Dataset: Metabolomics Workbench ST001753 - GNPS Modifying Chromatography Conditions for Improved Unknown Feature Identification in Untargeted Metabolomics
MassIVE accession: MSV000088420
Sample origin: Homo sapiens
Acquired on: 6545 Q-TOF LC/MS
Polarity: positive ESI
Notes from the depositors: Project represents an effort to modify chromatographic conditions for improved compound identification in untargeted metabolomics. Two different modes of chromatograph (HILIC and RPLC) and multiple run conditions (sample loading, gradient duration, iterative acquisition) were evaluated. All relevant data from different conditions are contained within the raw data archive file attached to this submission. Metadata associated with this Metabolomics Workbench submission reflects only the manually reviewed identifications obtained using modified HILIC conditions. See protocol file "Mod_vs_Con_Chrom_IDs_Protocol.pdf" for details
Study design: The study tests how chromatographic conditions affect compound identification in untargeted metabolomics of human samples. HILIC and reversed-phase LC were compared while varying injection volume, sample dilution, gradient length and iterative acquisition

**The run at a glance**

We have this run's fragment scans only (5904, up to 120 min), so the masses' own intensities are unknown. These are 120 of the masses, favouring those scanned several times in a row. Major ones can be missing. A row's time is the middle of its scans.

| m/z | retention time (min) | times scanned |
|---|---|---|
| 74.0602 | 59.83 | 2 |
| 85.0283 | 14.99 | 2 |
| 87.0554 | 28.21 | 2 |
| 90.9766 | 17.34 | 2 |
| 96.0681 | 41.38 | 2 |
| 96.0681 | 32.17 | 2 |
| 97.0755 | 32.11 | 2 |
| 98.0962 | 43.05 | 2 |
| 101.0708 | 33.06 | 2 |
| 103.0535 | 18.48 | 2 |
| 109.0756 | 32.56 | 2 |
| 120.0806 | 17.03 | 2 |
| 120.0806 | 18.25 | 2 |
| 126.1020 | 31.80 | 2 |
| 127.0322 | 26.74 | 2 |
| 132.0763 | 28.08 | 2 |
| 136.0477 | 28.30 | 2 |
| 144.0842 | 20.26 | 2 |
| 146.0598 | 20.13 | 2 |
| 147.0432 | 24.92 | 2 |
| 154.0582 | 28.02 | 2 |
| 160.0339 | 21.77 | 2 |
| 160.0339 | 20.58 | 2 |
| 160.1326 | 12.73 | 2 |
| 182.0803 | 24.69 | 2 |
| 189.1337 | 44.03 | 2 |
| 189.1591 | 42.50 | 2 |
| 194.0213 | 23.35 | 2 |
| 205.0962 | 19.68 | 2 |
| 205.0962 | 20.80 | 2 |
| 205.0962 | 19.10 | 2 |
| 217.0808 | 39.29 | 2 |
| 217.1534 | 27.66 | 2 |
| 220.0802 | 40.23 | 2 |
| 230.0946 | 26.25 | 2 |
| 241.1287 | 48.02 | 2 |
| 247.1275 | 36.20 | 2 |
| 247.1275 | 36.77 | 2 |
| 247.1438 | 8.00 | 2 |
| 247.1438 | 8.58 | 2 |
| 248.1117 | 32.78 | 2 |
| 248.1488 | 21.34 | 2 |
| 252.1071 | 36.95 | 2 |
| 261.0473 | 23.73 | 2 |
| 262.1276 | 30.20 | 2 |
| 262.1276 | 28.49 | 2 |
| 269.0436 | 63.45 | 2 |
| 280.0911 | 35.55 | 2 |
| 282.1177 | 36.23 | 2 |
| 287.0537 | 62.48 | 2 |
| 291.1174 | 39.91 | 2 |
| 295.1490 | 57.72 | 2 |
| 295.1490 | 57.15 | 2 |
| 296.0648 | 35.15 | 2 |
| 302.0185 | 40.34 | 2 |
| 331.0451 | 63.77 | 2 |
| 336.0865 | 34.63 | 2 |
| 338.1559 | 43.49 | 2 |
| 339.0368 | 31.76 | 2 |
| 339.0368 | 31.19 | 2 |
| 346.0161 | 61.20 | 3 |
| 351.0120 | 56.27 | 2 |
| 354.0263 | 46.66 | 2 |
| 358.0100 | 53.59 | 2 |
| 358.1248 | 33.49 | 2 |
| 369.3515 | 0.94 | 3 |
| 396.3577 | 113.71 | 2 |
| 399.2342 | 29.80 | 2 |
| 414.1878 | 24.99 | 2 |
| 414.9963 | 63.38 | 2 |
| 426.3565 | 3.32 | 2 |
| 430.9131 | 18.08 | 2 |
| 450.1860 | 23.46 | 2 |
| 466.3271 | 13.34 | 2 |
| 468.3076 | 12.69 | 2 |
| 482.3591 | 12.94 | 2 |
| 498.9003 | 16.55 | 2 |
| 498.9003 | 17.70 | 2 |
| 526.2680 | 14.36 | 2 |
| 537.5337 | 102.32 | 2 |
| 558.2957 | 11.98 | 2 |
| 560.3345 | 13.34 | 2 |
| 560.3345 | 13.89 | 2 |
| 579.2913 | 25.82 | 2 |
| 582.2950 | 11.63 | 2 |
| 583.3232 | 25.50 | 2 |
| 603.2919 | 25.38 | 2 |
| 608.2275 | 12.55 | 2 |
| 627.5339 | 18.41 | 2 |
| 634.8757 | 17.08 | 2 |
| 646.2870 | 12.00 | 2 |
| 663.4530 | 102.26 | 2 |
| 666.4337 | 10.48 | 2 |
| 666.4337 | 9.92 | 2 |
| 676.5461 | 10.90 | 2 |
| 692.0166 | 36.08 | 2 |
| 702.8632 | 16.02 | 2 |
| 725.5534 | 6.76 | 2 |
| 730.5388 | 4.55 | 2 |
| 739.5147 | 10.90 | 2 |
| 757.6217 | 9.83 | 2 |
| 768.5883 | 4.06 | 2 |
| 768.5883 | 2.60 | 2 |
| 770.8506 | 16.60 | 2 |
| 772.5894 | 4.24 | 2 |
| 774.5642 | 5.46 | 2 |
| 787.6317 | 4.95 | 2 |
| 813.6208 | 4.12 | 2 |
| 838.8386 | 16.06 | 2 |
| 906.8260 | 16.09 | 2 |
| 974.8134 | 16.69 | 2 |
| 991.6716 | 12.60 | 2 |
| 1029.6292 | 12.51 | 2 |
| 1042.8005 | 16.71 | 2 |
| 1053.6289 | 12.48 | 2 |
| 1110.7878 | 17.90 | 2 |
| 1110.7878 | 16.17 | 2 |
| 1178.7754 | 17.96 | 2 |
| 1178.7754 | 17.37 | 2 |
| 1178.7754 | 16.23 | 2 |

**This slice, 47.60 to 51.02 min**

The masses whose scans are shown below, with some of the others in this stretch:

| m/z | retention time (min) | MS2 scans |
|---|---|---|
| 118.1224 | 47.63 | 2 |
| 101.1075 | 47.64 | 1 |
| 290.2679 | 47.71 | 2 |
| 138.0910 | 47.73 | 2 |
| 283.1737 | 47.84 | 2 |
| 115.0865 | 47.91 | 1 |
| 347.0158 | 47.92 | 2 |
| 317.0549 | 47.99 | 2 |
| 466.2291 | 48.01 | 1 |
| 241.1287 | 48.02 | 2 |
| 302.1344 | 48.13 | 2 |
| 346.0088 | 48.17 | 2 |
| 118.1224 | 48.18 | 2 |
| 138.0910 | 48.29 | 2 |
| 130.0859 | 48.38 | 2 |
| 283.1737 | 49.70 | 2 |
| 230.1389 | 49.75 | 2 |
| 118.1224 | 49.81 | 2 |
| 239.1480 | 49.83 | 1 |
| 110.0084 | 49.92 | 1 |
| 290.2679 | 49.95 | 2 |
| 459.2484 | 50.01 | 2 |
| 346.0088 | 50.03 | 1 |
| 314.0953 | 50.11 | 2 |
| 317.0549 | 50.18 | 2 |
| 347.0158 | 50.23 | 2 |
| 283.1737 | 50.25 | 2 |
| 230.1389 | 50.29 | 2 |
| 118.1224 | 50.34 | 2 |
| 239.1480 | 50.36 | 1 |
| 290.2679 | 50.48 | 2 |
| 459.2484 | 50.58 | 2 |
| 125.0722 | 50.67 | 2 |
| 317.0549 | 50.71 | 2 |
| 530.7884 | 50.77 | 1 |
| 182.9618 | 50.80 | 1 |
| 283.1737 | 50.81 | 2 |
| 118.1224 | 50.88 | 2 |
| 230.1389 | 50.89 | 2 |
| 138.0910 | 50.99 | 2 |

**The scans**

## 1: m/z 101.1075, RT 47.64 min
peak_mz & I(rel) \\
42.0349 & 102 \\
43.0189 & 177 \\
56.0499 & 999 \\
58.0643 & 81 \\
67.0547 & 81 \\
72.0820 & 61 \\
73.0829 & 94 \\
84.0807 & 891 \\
Likely formula C5H12N2 ([M+H]+, ion C5H13N2+). (p = 0.93).
Chance of each structure for C5H12N2 [M+H]+:
  0.12 piperidin-3-amine, NC1CCCNC1
  0.12 piperidin-4-amine, NC1CCNCC1
  0.11 NCC1CCCN1
  0.65 none of these
Peaks:
  42.0349: C2H4N+
  56.0499: C3H6N+
  58.0643: C3H8N+
  72.0820: C4H10N+
  84.0807: C5H10N+

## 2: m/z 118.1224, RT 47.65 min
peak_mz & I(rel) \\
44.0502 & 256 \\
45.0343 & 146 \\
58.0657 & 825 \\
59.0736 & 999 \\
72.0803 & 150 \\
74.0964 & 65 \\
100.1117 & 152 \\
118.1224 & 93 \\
Likely N,N-Diethylethanolamine, CCN(CC)CCO (C6H15NO, [M+H]+). (p = 0.80). Likely class: Organonitrogen compounds.
Chance of each structure for C6H15NO [M+H]+:
  0.80 N,N-Diethylethanolamine, CCN(CC)CCO
  0.20 none of these
Peaks:
  44.0502: C2H6N+
  45.0343: C2H5O+
  58.0657: C3H8N+
  72.0803: C4H10N+
  74.0964: C4H12N+
  100.1117: C6H14N+
  118.1224: C6H16NO+ precursor

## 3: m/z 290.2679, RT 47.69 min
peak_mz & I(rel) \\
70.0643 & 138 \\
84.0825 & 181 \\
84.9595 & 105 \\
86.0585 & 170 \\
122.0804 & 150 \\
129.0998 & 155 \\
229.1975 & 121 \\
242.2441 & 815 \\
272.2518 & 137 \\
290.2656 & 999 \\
Low-mass fragments fit 122.0804 C4H12NO3+, 70.0643 C4H8N+. Formula: undetermined. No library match.

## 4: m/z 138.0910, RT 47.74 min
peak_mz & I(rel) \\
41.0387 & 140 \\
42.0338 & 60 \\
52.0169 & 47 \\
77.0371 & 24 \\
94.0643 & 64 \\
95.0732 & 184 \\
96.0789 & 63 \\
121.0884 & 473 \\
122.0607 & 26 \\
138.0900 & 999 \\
Likely formula C8H11NO ([M+H]+, ion C8H12NO+). (p = 0.71).
Chance of each structure:
  0.25 2,4,6-Trimethylpyridine 1-oxide, Cc1cc(C)[n+]([O-])c(C)c1 as [M+H]+
  0.13 1-hydroxy-2,4,5-trimethylpyridin-1-ium, Cc1cc(C)[n+](O)cc1C as [M]+
  0.09 1-hydroxy-2,3,6-trimethylpyridin-1-ium, Cc1ccc(C)[n+](O)c1C as [M]+
  0.07 1-hydroxy-2,3,4-trimethylpyridin-1-ium, Cc1cc[n+](O)c(C)c1C as [M]+
  0.04 2,3,5-trimethyl-1-oxidopyridin-1-ium, Cc1cc(C)c(C)[n+]([O-])c1 as [M+H]+
  0.42 none of these
Peaks:
  41.0387: C3H5+
  42.0338: C2H4N+
  52.0169: C3H2N+
  94.0643: C6H8N+
  122.0607: C7H8NO+
  138.0900: C8H12NO+ precursor

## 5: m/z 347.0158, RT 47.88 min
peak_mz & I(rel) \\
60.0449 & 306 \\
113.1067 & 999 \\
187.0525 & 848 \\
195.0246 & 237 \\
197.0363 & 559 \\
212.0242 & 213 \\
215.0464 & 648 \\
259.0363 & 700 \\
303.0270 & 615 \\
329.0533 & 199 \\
Losses from the precursor: CO2 to 303.0270. Low-mass fragments fit 113.1067 C6H13N2+, 60.0449 C2H6NO+. Formula: undetermined. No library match.

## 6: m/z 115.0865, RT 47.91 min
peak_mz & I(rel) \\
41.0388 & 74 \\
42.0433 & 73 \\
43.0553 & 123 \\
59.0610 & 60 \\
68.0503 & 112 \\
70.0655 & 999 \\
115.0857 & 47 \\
Likely formula C5H10N2O ([M+H]+, ion C5H11N2O+). (p = 0.89).
Chance of each structure:
  0.23 3-aminopiperidin-2-one, NC1CCCNC1=O as [M+H]+
  0.18 Ornithine, NCCCC(N)C(=O)O as [M+H-H2O]+
  0.11 prolinamide, NC(=O)C1CCCN1 as [M+H]+
  0.48 none of these
Peaks:
  41.0388: C3H5+
  43.0553: C3H7+
  59.0610: C2H7N2+
  68.0503: C4H6N+
  70.0655: C4H8N+
  115.0857: C5H11N2O+ precursor

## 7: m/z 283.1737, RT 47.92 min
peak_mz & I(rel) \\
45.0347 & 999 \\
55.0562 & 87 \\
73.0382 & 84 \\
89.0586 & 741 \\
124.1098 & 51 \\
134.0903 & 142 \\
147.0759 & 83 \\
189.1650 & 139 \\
Tentatively Hexaethylene glycol, OCCOCCOCCOCCOCCOCCO (C12H26O7, [M+H]+). A better scan would help confirm this. (p = 0.63).
Chance of each structure for C12H26O7 [M+H]+:
  0.63 Hexaethylene glycol, OCCOCCOCCOCCOCCOCCO
  0.37 none of these
Peaks:
  45.0347: C2H5O+
  89.0586: C4H9O2+

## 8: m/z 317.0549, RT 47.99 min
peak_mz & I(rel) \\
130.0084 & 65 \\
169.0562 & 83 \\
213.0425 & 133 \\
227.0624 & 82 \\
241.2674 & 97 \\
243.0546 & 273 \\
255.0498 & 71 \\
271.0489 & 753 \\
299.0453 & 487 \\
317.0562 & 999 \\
Losses from the precursor: H2O to 299.0453, CH2O2 to 271.0489, C2H2O3 to 243.0546. Tentative formulas, best first: C10H13N4O6S+ 0.43. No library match.

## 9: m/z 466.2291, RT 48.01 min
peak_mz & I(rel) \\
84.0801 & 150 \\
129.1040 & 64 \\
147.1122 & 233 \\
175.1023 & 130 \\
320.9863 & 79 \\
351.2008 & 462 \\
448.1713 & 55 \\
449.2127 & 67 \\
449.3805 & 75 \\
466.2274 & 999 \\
Likely formula C21H31N5O7 ([M+H]+, ion C21H32N5O7+). A better scan would help confirm this. (p = 0.85).
Chance of each structure for C21H31N5O7 [M+H]+:
  0.18 NCCCCC(NC(=O)C(Cc1ccccc1)NC(=O)CNC(=O)C(N)CC(=O)O)C(=O)O (in silico)
  0.82 none of these
Peaks:
  84.0801: C5H10N+
  147.1122: C6H15N2O2+
  351.2008: C17H27N4O4+
  466.2274: C21H32N5O7+ precursor

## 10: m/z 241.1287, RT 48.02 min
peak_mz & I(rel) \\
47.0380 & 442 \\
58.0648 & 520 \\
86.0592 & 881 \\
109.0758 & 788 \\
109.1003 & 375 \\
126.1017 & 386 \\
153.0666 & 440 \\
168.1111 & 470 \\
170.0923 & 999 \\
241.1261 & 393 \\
Likely Anserine, Cn1cncc1CC(NC(=O)CCN)C(=O)O (C10H16N4O3, [M+H]+). (p = 0.89). Likely class: Peptidomimetics.
Chance of each structure for C10H16N4O3 [M+H]+:
  0.89 Anserine, Cn1cncc1CC(NC(=O)CCN)C(=O)O
  0.06 Balenine, Cn1cnc(CC(NC(=O)CCN)C(=O)O)c1
  0.05 none of these
Peaks:
  58.0648: C3H8N+
  86.0592: C4H8NO+
  109.0758: C6H9N2+
  109.1003: C8H13+
  126.1017: C6H12N3+
  153.0666: C7H9N2O2+
  170.0923: C7H12N3O2+

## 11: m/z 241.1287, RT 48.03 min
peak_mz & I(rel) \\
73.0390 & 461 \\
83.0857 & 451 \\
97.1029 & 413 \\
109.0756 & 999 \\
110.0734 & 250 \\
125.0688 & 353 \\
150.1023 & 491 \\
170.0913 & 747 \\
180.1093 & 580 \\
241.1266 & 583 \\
Low-mass fragments fit 109.0756 C6H9N2+, 73.0390 C2H5N2O+. Formula: undetermined. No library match.

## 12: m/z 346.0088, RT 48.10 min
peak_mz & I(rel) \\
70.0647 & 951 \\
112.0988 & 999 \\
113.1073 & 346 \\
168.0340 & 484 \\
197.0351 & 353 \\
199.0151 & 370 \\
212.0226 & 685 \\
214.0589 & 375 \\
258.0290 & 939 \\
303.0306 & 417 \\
Low-mass fragments fit 113.1073 C6H13N2+, 70.0647 C4H8N+. Formula: undetermined. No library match.

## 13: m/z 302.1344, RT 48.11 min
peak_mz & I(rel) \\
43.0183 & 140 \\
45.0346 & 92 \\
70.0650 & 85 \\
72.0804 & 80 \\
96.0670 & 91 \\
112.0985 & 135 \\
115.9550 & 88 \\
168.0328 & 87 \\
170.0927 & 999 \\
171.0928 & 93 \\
Losses from the precursor: C5H8O4 to 170.0927. Low-mass fragments fit 72.0804 C4H10N+, 70.0650 C4H8N+, 45.0346 C2H5O+, 43.0183 C2H3O+. Tentative formulas, best first: C12H20N3O6+ 0.19. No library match.

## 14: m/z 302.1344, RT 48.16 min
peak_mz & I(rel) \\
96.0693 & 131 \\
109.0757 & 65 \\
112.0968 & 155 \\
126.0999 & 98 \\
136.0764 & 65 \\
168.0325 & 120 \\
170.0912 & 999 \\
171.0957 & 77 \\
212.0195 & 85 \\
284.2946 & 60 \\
Losses from the precursor: C5H8O4 to 170.0912. Low-mass fragments fit 136.0764 C8H10NO+, 109.0757 C6H9N2+. Formula: undetermined. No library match.

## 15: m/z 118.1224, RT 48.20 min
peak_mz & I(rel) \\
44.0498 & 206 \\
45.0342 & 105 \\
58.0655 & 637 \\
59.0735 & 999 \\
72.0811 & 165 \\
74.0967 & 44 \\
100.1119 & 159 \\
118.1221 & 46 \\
Likely N,N-Diethylethanolamine, CCN(CC)CCO (C6H15NO, [M+H]+). (p = 0.80). Likely class: Organonitrogen compounds.
Chance of each structure for C6H15NO [M+H]+:
  0.80 N,N-Diethylethanolamine, CCN(CC)CCO
  0.20 none of these
Peaks:
  44.0498: C2H6N+
  45.0342: C2H5O+
  58.0655: C3H8N+
  72.0811: C4H10N+
  74.0967: C4H12N+
  100.1119: C6H14N+
  118.1221: C6H16NO+ precursor

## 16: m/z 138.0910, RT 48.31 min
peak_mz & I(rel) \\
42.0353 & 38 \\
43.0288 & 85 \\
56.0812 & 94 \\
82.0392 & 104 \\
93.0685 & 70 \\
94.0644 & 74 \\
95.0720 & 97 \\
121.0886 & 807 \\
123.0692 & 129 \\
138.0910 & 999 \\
The ion is C8H12NO+. A better scan would help confirm this. (p = 0.94).
Chance of each structure:
  0.13 2,4,6-Trimethylpyridine 1-oxide, Cc1cc(C)[n+]([O-])c(C)c1 as [M+H]+
  0.07 1-hydroxy-3,4,5-trimethylpyridin-1-ium, Cc1c[n+](O)cc(C)c1C as [M]+
  0.07 1-hydroxy-2,3,4-trimethylpyridin-1-ium, Cc1cc[n+](O)c(C)c1C as [M]+
  0.07 1-hydroxy-2,3,6-trimethylpyridin-1-ium, Cc1ccc(C)[n+](O)c1C as [M]+
  0.03 2,4,5-trimethyl-1-oxidopyridin-1-ium, Cc1cc(C)[n+]([O-])cc1C as [M+H]+
  0.63 none of these
Peaks:
  94.0644: C6H8N+
  138.0910: C8H12NO+ precursor

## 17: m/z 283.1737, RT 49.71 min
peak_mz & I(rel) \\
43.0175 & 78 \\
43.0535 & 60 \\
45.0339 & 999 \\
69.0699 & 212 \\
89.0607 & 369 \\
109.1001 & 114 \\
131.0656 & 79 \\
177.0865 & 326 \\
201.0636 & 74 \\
Tentatively Hexaethylene glycol, OCCOCCOCCOCCOCCOCCO (C12H26O7, [M+H]+). (p = 0.66). Likely class: Organooxygen compounds.
Chance of each structure for C12H26O7 [M+H]+:
  0.66 Hexaethylene glycol, OCCOCCOCCOCCOCCOCCO
  0.34 none of these
Peaks:
  43.0175: C2H3O+
  43.0535: C3H7+
  45.0339: C2H5O+
  69.0699: C5H9+
  89.0607: C4H9O2+
  109.1001: C8H13+

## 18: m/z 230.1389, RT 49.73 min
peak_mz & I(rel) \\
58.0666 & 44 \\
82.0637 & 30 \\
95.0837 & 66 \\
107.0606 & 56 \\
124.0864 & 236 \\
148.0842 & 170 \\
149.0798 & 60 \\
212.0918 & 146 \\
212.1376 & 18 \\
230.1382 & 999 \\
The ion is C12H16N5+. A better scan would help confirm this.

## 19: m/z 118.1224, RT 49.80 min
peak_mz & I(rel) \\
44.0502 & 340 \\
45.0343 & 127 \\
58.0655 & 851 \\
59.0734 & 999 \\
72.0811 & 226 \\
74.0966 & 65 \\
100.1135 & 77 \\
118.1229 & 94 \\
Likely N,N-Diethylethanolamine, CCN(CC)CCO (C6H15NO, [M+H]+). (p = 0.80). Likely class: Organonitrogen compounds.
Chance of each structure for C6H15NO [M+H]+:
  0.80 N,N-Diethylethanolamine, CCN(CC)CCO
  0.20 none of these
Peaks:
  44.0502: C2H6N+
  45.0343: C2H5O+
  58.0655: C3H8N+
  72.0811: C4H10N+
  74.0966: C4H12N+
  118.1229: C6H16NO+ precursor

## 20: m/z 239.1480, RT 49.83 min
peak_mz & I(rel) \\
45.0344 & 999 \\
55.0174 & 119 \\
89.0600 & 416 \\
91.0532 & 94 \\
Tentatively pentaethylene glycol, OCCOCCOCCOCCOCCO (C10H22O6, [M+H]+). A better scan would help confirm this. (p = 0.61).
Chance of each structure for C10H22O6 [M+H]+:
  0.61 pentaethylene glycol, OCCOCCOCCOCCOCCO
  0.39 none of these
Peaks:
  45.0344: C2H5O+
  55.0174: C3H3O+
  89.0600: C4H9O2+
  91.0532: C7H7+

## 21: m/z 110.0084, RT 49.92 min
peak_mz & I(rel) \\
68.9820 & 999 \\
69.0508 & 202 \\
Likely inorganic or metal-containing ion. A better scan would help confirm this. (p = 0.70)

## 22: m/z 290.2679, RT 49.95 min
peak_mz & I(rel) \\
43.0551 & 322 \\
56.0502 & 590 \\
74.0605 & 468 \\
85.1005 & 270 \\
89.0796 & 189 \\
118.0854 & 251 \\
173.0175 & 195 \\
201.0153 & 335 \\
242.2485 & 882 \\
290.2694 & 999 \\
Likely formula C16H35NO3 ([M+H]+, ion C16H36NO3+). (p = 0.89).
Chance of each structure:
  0.07 hydroxyhexadecanoate, CCCCCCCCCCCCCCC(O)C(=O)O as [M+NH4]+
  0.03 2-hydroxyethyl tetradecanoate, CCCCCCCCCCCCCC(=O)OCCO as [M+NH4]+
  0.03 CC(C)(C)CC(COCC(O)CNCCO)C(C)(C)C as [M+H]+
  0.87 none of these
Peaks:
  43.0551: C3H7+
  56.0502: C3H6N+
  74.0605: C3H8NO+
  85.1005: C6H13+
  118.0854: C5H12NO2+
  242.2485: C15H32NO+
  290.2694: C16H36NO3+ precursor

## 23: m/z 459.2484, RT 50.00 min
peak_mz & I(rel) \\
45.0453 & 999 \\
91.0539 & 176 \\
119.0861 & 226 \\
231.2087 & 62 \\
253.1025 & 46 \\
Low-mass fragments fit 119.0861 C9H11+, 91.0539 C7H7+. Formula: undetermined. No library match.

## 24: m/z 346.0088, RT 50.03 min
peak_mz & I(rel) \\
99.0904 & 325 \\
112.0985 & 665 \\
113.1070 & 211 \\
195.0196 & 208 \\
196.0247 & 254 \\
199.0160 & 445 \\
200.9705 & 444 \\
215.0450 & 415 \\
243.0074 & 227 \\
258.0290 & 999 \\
Low-mass fragments fit 113.1070 C6H13N2+, 99.0904 C5H11N2+. Formula: undetermined. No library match.

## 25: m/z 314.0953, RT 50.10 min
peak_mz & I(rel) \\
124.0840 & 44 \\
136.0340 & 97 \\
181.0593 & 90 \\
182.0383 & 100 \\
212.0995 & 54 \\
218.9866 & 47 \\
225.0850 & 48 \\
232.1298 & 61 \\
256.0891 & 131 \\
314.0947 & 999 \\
Ion formula probably C10H17N3NaO7+. A better scan would help confirm this. (p = 0.72).
Peaks:
  124.0840: C4H11N3Na+
  212.0995: C7H15N3NaO3+
  256.0891: C8H15N3NaO5+
  314.0947: C10H17N3NaO7+ precursor

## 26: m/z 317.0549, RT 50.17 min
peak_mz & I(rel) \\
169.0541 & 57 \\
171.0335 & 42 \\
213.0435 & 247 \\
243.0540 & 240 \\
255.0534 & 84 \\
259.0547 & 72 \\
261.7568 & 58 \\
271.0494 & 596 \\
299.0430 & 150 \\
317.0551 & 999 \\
Losses from the precursor: CH2O2 to 271.0494, C2H2O3 to 243.0540. Tentative formulas, best first: C10H13N4O6S+ 0.27. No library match.

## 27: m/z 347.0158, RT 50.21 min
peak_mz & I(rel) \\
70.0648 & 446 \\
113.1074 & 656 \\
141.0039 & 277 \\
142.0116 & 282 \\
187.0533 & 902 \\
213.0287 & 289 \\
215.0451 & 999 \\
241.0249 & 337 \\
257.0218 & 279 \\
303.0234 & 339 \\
Low-mass fragments fit 113.1074 C6H13N2+, 70.0648 C4H8N+. Formula: undetermined. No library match.

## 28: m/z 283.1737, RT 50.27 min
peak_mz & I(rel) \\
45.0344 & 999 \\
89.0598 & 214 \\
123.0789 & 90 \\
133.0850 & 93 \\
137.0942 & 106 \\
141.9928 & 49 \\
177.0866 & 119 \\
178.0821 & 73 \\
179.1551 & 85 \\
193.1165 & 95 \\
Tentatively Hexaethylene glycol, OCCOCCOCCOCCOCCOCCO (C12H26O7, [M+H]+). (p = 0.66). Likely class: Organooxygen compounds.
Chance of each structure for C12H26O7 [M+H]+:
  0.66 Hexaethylene glycol, OCCOCCOCCOCCOCCOCCO
  0.34 none of these
Peaks:
  45.0344: C2H5O+
  89.0598: C4H9O2+
  133.0850: C6H13O3+

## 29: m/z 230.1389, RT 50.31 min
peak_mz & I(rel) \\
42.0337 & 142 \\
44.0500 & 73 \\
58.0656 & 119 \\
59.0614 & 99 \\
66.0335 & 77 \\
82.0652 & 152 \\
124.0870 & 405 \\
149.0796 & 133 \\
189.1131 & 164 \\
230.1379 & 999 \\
Ion formula probably C12H16N5+. (p = 0.55).
Peaks:
  42.0337: C2H4N+
  44.0500: C2H6N+
  58.0656: C3H8N+
  59.0614: C2H7N2+
  66.0335: C4H4N+
  82.0652: C5H8N+
  124.0870: C6H10N3+
  189.1131: C10H13N4+
  230.1379: C12H16N5+ precursor

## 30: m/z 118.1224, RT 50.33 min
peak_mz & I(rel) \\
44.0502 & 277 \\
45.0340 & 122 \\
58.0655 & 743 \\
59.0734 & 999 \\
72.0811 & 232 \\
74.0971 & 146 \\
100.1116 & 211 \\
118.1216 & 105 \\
Likely N,N-Diethylethanolamine, CCN(CC)CCO (C6H15NO, [M+H]+). (p = 0.80). Likely class: Organonitrogen compounds.
Chance of each structure for C6H15NO [M+H]+:
  0.80 N,N-Diethylethanolamine, CCN(CC)CCO
  0.20 none of these
Peaks:
  44.0502: C2H6N+
  45.0340: C2H5O+
  58.0655: C3H8N+
  72.0811: C4H10N+
  74.0971: C4H12N+
  100.1116: C6H14N+
  118.1216: C6H16NO+ precursor

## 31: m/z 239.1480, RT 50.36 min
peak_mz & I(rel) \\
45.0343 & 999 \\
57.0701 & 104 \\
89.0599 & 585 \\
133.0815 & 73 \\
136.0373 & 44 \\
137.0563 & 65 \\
[M+H]+ of C10H22O6; probably pentaethylene glycol, OCCOCCOCCOCCOCCO or a near isomer. (p = 0.79). Likely class: Organooxygen compounds.
Chance of each structure for C10H22O6 [M+H]+:
  0.38 pentaethylene glycol, OCCOCCOCCOCCOCCO
  0.62 none of these
Peaks:
  45.0343: C2H5O+
  57.0701: C4H9+
  89.0599: C4H9O2+

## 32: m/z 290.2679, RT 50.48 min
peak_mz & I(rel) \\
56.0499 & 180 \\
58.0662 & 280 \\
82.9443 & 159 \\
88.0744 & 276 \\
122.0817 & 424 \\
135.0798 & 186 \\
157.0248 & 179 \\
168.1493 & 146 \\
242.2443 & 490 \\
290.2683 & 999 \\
Likely formula C16H35NO3 ([M+H]+, ion C16H36NO3+). (p = 0.77).
Peaks:
  56.0499: C3H6N+
  58.0662: C3H8N+
  88.0744: C4H10NO+
  122.0817: C4H12NO3+
  290.2683: C16H36NO3+ precursor

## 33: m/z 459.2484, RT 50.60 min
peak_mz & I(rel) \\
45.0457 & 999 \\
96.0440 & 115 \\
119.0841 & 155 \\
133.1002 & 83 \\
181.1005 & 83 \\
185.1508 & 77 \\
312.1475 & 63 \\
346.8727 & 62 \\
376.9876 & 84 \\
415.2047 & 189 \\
Tentative formulas, best first: C26H36KN4O+ 0.68. If right, neutral C26H36N4O, [M+K]+. Under C26H36KN4O+: fragments: 312.1475 C16H23KN3O+, 181.1005 C14H13+, 133.1002 C10H13+, 119.0841 C9H11+, 96.0440 C5H6NO+. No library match.

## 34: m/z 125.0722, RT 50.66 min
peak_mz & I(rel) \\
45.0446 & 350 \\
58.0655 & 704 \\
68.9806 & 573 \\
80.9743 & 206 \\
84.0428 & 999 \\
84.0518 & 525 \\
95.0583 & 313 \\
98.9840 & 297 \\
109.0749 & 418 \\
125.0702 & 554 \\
Low-mass fragments fit 58.0655 C3H8N+. Formula: undetermined. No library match.

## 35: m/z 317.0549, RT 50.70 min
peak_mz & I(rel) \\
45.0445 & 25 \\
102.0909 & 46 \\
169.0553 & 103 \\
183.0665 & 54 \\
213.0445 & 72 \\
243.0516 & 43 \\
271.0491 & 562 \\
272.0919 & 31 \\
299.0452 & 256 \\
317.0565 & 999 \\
Losses from the precursor: H2O to 299.0452, CH2O2 to 271.0491. Tentative formulas, best first: C10H13N4O6S+ 0.39. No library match.

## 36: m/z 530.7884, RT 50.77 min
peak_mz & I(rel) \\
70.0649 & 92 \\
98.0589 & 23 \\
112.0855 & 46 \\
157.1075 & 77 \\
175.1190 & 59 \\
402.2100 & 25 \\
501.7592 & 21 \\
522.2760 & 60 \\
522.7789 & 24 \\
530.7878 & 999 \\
Low-mass fragments fit 70.0649 C4H8N+. Formula: undetermined. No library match.

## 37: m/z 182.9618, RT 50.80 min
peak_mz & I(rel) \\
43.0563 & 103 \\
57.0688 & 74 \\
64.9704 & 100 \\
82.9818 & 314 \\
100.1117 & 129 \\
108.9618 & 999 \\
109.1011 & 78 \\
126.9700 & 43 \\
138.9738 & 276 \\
Likely inorganic or metal-containing ion. (p = 0.80)

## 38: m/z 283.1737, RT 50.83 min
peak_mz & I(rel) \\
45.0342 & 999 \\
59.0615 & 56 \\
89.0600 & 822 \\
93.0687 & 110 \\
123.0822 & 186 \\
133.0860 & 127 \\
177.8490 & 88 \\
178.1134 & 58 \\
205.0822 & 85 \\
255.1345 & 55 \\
Tentative formulas, best first: C12H27O7+ 0.68. If right, neutral C12H26O7, [M+H]+. Under C12H27O7+: assigned ions: 133.0860 C6H13O3+, 93.0687 C7H9+, 89.0600 C4H9O2+, 45.0342 C2H5O+. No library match.

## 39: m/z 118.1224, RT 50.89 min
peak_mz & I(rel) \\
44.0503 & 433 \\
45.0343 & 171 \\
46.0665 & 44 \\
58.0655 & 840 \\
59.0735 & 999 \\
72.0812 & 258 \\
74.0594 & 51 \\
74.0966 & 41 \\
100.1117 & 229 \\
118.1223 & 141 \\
Likely N,N-Diethylethanolamine, CCN(CC)CCO (C6H15NO, [M+H]+). (p = 0.80). Likely class: Organonitrogen compounds.
Chance of each structure for C6H15NO [M+H]+:
  0.80 N,N-Diethylethanolamine, CCN(CC)CCO
  0.20 none of these
Peaks:
  44.0503: C2H6N+
  45.0343: C2H5O+
  58.0655: C3H8N+
  72.0812: C4H10N+
  74.0594: C3H8NO+
  74.0966: C4H12N+
  100.1117: C6H14N+
  118.1223: C6H16NO+ precursor

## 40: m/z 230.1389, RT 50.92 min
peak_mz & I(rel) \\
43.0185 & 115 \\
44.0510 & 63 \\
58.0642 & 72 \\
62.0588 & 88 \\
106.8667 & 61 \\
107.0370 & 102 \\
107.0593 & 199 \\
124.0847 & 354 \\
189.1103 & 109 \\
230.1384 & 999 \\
Ion formula probably C12H16N5+. A better scan would help confirm this.

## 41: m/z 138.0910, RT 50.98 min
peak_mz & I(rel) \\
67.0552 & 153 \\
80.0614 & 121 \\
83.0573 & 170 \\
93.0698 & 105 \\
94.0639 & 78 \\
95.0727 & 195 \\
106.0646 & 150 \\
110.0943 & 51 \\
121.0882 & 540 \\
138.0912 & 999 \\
Likely formula C8H11NO ([M+H]+, ion C8H12NO+). (p = 0.71).
Chance of each structure:
  0.25 2,4,6-Trimethylpyridine 1-oxide, Cc1cc(C)[n+]([O-])c(C)c1 as [M+H]+
  0.13 1-hydroxy-2,4,5-trimethylpyridin-1-ium, Cc1cc(C)[n+](O)cc1C as [M]+
  0.09 1-hydroxy-2,3,6-trimethylpyridin-1-ium, Cc1ccc(C)[n+](O)c1C as [M]+
  0.07 1-hydroxy-2,3,4-trimethylpyridin-1-ium, Cc1cc[n+](O)c(C)c1C as [M]+
  0.04 2,3,5-trimethyl-1-oxidopyridin-1-ium, Cc1cc(C)c(C)[n+]([O-])c1 as [M+H]+
  0.42 none of these
Peaks:
  67.0552: C5H7+
  93.0698: C7H9+
  94.0639: C6H8N+
  106.0646: C7H8N+
  138.0912: C8H12NO+ precursor

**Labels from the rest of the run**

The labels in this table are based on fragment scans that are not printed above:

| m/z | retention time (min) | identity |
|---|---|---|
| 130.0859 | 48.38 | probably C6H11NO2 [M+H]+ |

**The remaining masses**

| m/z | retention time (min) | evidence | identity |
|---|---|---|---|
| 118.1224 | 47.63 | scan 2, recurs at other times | likely N,N-Diethylethanolamine, C6H15NO [M+H]+, usually a lab contaminant (perhaps background, or a peak's tail) |
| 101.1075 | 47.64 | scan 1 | probably C5H12N2 [M+H]+ |
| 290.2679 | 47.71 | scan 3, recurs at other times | unknown (perhaps background, or a peak's tail) |
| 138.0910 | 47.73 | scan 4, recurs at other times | probably C8H11NO [M+H]+ (perhaps background, or a peak's tail) |
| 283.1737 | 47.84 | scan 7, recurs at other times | tentatively Hexaethylene glycol, C12H26O7 [M+H]+, usually a lab contaminant (perhaps background, or a peak's tail) |
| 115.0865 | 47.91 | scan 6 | probably C5H10N2O [M+H]+ |
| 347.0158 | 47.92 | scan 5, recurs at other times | unknown (perhaps background, or a peak's tail) |
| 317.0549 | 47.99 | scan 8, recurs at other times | unknown (perhaps background, or a peak's tail) |
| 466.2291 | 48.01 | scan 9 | probably C21H31N5O7 [M+H]+ |
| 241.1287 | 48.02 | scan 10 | likely Anserine, C10H16N4O3 [M+H]+ |
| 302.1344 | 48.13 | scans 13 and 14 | unknown |
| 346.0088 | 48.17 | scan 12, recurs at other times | unknown (perhaps background, or a peak's tail) |
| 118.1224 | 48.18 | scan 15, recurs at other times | likely N,N-Diethylethanolamine, C6H15NO [M+H]+, usually a lab contaminant (perhaps background, or a peak's tail) |
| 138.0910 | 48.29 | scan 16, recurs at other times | probably C8H12NO+ (perhaps background, or a peak's tail) |
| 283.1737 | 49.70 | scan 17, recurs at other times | tentatively Hexaethylene glycol, C12H26O7 [M+H]+, usually a lab contaminant (perhaps background, or a peak's tail) |
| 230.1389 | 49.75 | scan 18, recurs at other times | probably C12H16N5+ (perhaps background, or a peak's tail) |
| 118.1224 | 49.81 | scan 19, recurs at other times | likely N,N-Diethylethanolamine, C6H15NO [M+H]+, usually a lab contaminant (perhaps background, or a peak's tail) |
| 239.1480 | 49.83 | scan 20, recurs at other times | tentatively pentaethylene glycol, C10H22O6 [M+H]+, usually a lab contaminant (perhaps background, or a peak's tail) |
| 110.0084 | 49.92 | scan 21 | probably an inorganic or metal-containing ion |
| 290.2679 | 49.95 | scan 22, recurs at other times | probably C16H35NO3 [M+H]+ (perhaps background, or a peak's tail) |
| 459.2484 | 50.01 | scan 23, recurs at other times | unknown (perhaps background, or a peak's tail) |
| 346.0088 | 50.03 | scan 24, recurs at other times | unknown (perhaps background, or a peak's tail) |
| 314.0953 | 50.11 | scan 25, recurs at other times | tentatively C10H17N3NaO7+ (perhaps background, or a peak's tail) |
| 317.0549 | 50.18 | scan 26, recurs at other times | unknown (perhaps background, or a peak's tail) |
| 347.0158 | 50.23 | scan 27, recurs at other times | unknown (perhaps background, or a peak's tail) |
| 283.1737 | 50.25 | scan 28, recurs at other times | tentatively Hexaethylene glycol, C12H26O7 [M+H]+, usually a lab contaminant (perhaps background, or a peak's tail) |
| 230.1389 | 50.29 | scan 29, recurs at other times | tentatively C12H16N5+ (perhaps background, or a peak's tail) |
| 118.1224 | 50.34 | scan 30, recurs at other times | likely N,N-Diethylethanolamine, C6H15NO [M+H]+, usually a lab contaminant (perhaps background, or a peak's tail) |
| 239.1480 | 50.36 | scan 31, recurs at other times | likely pentaethylene glycol or an isomer, C10H22O6 [M+H]+, usually a lab contaminant (perhaps background, or a peak's tail) |
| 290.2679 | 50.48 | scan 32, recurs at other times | probably C16H35NO3 [M+H]+ (perhaps background, or a peak's tail) |
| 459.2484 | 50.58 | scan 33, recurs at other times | unknown (perhaps background, or a peak's tail) |
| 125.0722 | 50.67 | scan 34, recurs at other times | unknown (perhaps background, or a peak's tail) |
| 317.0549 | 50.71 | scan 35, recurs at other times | unknown (perhaps background, or a peak's tail) |
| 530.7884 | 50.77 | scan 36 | unknown |
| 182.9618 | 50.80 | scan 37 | probably an inorganic or metal-containing ion |
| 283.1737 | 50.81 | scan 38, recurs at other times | unknown (perhaps background, or a peak's tail) |
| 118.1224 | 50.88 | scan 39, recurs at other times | likely N,N-Diethylethanolamine, C6H15NO [M+H]+, usually a lab contaminant (perhaps background, or a peak's tail) |
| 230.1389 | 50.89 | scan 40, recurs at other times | tentatively C12H16N5+ (perhaps background, or a peak's tail) |
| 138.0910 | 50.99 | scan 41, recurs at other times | probably C8H11NO [M+H]+ (perhaps background, or a peak's tail) |